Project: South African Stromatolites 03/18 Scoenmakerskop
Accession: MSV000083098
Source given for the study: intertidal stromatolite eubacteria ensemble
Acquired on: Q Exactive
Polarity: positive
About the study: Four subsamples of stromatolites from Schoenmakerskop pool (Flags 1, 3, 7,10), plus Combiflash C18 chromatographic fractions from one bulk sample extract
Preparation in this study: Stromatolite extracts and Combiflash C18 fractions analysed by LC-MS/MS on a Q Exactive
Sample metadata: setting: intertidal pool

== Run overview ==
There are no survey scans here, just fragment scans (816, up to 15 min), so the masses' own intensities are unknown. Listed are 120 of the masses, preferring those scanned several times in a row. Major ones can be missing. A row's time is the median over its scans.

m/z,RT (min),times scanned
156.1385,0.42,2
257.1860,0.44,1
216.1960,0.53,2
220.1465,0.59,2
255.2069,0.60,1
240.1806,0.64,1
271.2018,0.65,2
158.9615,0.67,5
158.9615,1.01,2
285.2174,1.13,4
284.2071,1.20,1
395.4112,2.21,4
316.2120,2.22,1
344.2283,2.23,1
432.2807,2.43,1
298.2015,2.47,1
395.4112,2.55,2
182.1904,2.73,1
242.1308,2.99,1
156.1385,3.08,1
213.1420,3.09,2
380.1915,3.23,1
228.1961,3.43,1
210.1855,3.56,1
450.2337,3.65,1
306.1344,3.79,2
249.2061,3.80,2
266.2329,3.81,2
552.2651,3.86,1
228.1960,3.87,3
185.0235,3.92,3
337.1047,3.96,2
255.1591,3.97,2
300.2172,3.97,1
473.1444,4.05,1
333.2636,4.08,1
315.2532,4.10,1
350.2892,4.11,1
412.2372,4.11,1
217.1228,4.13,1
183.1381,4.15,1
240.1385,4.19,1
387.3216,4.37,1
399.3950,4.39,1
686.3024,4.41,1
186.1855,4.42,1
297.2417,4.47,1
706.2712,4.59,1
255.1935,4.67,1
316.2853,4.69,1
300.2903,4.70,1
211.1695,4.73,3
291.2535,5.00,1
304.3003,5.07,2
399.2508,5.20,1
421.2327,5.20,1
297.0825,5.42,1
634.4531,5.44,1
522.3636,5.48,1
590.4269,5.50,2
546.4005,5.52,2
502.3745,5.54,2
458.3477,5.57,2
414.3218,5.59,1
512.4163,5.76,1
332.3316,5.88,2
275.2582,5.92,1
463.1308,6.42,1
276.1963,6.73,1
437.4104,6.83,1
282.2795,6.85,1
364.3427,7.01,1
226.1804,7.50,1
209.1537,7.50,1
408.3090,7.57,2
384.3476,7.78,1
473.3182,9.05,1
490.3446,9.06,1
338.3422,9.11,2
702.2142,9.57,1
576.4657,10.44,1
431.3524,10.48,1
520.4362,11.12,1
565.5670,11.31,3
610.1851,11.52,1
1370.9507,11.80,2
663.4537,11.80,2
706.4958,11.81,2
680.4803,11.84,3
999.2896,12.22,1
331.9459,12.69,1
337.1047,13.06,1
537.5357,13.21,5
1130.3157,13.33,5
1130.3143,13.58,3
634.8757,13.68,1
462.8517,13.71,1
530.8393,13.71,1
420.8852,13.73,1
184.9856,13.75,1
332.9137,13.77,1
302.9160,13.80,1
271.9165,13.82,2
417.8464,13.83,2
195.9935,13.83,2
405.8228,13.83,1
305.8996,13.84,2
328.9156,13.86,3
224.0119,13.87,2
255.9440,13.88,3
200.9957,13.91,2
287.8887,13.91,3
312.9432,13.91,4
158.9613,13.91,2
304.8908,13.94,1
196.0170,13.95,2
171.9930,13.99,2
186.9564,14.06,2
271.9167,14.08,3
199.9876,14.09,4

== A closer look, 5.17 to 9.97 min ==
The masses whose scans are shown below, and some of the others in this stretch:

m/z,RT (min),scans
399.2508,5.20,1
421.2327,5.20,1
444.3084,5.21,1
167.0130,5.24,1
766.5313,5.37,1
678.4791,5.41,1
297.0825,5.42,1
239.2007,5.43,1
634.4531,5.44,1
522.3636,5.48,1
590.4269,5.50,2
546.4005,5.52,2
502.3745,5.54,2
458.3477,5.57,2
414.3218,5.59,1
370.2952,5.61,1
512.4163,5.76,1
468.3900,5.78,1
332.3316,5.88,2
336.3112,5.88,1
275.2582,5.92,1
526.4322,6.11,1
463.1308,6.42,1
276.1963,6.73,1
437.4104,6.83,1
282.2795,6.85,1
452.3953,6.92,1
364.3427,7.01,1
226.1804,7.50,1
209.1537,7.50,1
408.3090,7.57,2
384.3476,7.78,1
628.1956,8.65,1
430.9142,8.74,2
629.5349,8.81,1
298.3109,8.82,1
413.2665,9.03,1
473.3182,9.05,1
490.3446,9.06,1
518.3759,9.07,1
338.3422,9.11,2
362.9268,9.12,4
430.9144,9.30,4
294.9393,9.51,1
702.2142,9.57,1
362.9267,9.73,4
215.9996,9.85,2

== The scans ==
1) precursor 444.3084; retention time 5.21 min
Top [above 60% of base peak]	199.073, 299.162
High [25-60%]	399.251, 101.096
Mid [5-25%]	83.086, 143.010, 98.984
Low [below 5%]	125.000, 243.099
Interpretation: C20H47NO7P+; most likely C20H43O7P as [M+NH4]+. No structure assigned. (p = 0.85).
Fragment ions: 83.086: C6H11+; 98.984: H4O4P+; 101.096: C6H13O+; 125.000: C2H6O4P+; 143.010: C2H8O5P+; 199.073: C6H16O5P+; 243.099: C8H20O6P+; 299.162: C12H28O6P+; 399.251: C18H40O7P+ (C2H7N lost)
Ranked candidates for C20H43O7P [M+NH4]+: 10% CCCCCCOCCOP(=O)(OCCOCCCC)OCCOCCCC (in silico); 90% other

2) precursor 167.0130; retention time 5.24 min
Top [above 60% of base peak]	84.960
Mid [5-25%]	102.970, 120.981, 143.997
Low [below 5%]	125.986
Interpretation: Reads as inorganic or metal-containing ion. (p = 0.80)

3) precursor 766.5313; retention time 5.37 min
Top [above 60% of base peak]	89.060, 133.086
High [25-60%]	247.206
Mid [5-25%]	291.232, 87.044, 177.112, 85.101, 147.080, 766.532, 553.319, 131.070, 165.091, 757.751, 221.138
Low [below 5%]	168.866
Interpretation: [M+NH4]+ of C39H72O13; a weak lead is CCCCCCCCCc1ccc(OCCOCCOCCOCCOCCOCCOCCOCCOCCOCCOCCOCCO)cc1 or something close to it. (p = 0.52).
Fragment ions: 85.101: C6H13+; 87.044: C4H7O2+; 89.060: C4H9O2+; 131.070: C6H11O3+; 133.086: C6H13O3+; 147.080: C10H11O+; 165.091: C10H13O2+; 177.112: C8H17O4+; 221.138: C10H21O5+; 247.206: C17H27O+; 291.232: C19H31O2+; 766.532: precursor
Ranked candidates for C39H72O13 [M+NH4]+: 33% CCCCCCCCCc1ccc(OCCOCCOCCOCCOCCOCCOCCOCCOCCOCCOCCOCCO)cc1; 4% CCCCCCC(C)(C)c1ccc(OCCOCCOCCOCCOCCOCCOCCOCCOCCOCCOCCOCCO)cc1; 63% other

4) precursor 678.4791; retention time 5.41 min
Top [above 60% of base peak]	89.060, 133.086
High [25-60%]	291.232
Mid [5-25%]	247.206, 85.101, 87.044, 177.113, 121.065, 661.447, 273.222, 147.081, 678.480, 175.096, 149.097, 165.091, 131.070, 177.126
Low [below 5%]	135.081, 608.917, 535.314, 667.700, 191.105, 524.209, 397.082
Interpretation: [M+NH4]+ of C35H64O11; a weak lead is CCCCCCCCCc1ccc(OCCOCCOCCOCCOCCOCCOCCOCCOCCOCCO)cc1 or something close to it. (p = 0.52).
Fragment ions: 85.101: C6H13+; 87.044: C4H7O2+; 89.060: C4H9O2+; 121.065: C8H9O+; 131.070: C6H11O3+; 133.086: C6H13O3+; 135.081: C9H11O+; 147.081: C10H11O+; 149.097: C10H13O+; 165.091: C10H13O2+; 175.096: C8H15O4+; 177.113: C8H17O4+; 247.206: C17H27O+; 273.222: C19H29O+; 291.232: C19H31O2+; 535.314: C26H47O11+; 678.480: precursor
Ranked candidates for C35H64O11 [M+NH4]+: 18% CCCCCCCCCc1ccc(OCCOCCOCCOCCOCCOCCOCCOCCOCCOCCO)cc1; 14% CCCCCCC(C)(C)c1ccc(OCCOCCOCCOCCOCCOCCOCCOCCOCCOCCO)cc1; 6% CC(C)CC(C)CC(C)c1ccc(OCCOCCOCCOCCOCCOCCOCCOCCOCCOCCO)cc1; 62% other

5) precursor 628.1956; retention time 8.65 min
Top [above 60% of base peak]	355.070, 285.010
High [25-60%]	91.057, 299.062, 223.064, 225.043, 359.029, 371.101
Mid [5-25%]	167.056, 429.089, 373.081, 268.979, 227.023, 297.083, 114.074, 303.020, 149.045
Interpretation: Reads as siloxane background ion. (p = 0.95)

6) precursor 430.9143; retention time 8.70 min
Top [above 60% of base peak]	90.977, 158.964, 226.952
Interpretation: Reads as salt cluster ion. (p = 0.84)

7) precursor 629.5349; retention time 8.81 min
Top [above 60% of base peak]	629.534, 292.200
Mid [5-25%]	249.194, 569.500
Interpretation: Ion formula probably C36H70N4NaO3+. (p = 0.56).
Fragment ions: 249.194: C13H26N2NaO+; 292.200: C14H27N3NaO2+; 569.500: C35H66N2NaO2+ (CH4N2O lost); 629.534: precursor

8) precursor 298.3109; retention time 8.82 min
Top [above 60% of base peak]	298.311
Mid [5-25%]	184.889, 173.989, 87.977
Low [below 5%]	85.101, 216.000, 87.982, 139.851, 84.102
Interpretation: Ion formula probably C19H40NO+. Another ion of the same compound would help confirm this.

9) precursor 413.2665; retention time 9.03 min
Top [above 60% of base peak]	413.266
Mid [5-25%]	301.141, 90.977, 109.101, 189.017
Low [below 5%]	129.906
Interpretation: [M+Na]+ of C24H38O4; a weak lead is Diisooctyl phthalate, CC(C)CCCCCOC(=O)c1ccccc1C(=O)OCCCCCC(C)C or something close to it. (p = 0.52).
Fragment ions: 109.101: C8H13+; 301.141: C16H22NaO4+; 413.266: precursor

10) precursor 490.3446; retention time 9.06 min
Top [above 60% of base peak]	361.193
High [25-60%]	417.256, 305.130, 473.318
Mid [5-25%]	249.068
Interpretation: Ion formula probably C29H49NO3P+. (p = 0.78). Likely class: Benzene and substituted derivatives.
Fragment ions: 249.068: C13H14O3P+; 305.130: C17H22O3P+; 361.193: C21H30O3P+; 417.256: C25H38O3P+ (C4H11N lost); 473.318: C29H46O3P+ (NH3 lost)

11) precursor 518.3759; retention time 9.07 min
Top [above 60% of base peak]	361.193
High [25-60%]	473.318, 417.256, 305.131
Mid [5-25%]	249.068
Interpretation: Losses from the precursor: C2H7N to 473.318. Tentative formulas, best first: C31H53NO3P+, score 0.20.

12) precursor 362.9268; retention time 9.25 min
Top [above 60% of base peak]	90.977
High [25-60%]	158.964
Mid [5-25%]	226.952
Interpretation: Reads as salt cluster ion. (p = 0.80)

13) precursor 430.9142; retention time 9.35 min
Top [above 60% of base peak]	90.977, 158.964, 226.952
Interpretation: Reads as salt cluster ion. (p = 0.84)

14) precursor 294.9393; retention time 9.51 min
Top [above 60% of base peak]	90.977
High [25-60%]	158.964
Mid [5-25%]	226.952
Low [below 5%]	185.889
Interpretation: Reads as salt cluster ion. (p = 0.80)

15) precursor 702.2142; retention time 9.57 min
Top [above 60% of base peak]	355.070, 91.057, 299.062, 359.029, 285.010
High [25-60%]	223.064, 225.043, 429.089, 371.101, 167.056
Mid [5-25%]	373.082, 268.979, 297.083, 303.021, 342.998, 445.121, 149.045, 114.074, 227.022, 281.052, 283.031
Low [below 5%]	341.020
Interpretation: Reads as siloxane background ion. (p = 0.95)

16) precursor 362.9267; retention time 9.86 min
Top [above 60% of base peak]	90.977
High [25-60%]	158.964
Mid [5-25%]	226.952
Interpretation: Reads as salt cluster ion. (p = 0.94)

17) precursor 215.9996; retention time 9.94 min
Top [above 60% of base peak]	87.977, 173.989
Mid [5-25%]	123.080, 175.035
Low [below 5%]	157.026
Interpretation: Losses from the precursor: C2H2O to 173.989.

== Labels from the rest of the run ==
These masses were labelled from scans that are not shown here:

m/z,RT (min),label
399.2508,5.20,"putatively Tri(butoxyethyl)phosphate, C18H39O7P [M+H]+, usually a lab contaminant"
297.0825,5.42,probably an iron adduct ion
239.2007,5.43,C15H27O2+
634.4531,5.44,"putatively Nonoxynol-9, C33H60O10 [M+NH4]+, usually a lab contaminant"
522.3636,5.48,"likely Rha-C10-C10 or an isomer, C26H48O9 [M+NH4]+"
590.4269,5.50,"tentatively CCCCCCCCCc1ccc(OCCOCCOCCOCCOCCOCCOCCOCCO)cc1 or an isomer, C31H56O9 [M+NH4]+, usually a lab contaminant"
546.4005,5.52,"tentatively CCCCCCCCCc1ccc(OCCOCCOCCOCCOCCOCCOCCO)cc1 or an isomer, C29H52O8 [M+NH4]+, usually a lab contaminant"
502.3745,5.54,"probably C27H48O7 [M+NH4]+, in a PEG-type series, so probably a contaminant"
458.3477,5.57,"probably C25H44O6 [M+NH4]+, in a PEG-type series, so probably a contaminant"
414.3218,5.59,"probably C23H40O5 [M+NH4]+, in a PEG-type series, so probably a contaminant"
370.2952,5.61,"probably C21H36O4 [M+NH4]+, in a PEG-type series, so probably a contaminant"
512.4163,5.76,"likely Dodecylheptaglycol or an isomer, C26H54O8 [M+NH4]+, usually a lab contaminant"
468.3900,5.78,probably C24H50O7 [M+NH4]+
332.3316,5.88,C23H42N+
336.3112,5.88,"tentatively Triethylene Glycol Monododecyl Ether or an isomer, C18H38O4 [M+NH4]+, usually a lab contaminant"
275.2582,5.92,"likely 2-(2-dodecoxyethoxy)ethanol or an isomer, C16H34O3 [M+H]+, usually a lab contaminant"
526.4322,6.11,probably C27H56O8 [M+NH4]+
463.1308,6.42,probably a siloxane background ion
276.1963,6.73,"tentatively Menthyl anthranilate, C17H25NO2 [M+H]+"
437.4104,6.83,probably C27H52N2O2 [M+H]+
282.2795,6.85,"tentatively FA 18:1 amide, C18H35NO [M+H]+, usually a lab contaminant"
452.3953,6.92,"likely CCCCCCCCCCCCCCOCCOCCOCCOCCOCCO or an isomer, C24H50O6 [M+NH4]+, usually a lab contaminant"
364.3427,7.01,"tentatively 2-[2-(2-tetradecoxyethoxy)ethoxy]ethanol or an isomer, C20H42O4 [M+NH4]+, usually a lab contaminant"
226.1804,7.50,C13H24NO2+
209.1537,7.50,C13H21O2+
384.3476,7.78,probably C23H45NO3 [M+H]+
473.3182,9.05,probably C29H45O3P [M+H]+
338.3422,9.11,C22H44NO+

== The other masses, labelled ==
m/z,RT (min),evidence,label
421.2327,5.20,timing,"probably [M+Na]+ of the molecule that gives 399.2508 (putatively Tri(butoxyethyl)phosphate), usually a lab contaminant"
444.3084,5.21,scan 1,probably C20H43O7P [M+NH4]+
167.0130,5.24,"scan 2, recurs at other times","probably an inorganic or metal-containing ion (perhaps background, or a peak's tail)"
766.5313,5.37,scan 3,"tentatively CCCCCCCCCc1ccc(OCCOCCOCCOCCOCCOCCOCCOCCOCCOCCOCCOCCO)cc1 or an isomer, C39H72O13 [M+NH4]+, usually a lab contaminant"
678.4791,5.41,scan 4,"tentatively CCCCCCCCCc1ccc(OCCOCCOCCOCCOCCOCCOCCOCCOCCOCCO)cc1 or an isomer, C35H64O11 [M+NH4]+, usually a lab contaminant"
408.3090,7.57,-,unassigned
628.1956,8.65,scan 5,probably a siloxane background ion
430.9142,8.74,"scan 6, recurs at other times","probably a salt cluster ion (perhaps background, or a peak's tail)"
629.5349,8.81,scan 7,tentatively C36H70N4NaO3+
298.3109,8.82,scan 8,tentatively C19H40NO+
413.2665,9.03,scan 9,"tentatively Diisooctyl phthalate or an isomer, C24H38O4 [M+Na]+, usually a lab contaminant"
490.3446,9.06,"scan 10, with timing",probably [M+NH4]+ of the molecule that gives 473.3182 (C29H45O3P)
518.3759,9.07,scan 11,unassigned
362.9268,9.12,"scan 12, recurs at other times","probably a salt cluster ion (perhaps background, or a peak's tail)"
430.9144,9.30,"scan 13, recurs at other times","probably a salt cluster ion (perhaps background, or a peak's tail)"
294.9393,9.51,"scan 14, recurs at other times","probably a salt cluster ion (perhaps background, or a peak's tail)"
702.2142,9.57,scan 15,probably a siloxane background ion
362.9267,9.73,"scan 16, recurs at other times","probably a salt cluster ion (perhaps background, or a peak's tail)"
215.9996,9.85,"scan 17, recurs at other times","unassigned (perhaps background, or a peak's tail)"

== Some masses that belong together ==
- At 5.20 min, 2 masses probably come from one molecule, putatively Tri(butoxyethyl)phosphate (C18H39O7P), usually a lab contaminant: 399.2508 [M+H]+ and 421.2327 [M+Na]+.
- At 9.05 min, 2 masses probably come from one molecule, C29H45O3P: 473.3182 [M+H]+ and 490.3446 [M+NH4]+.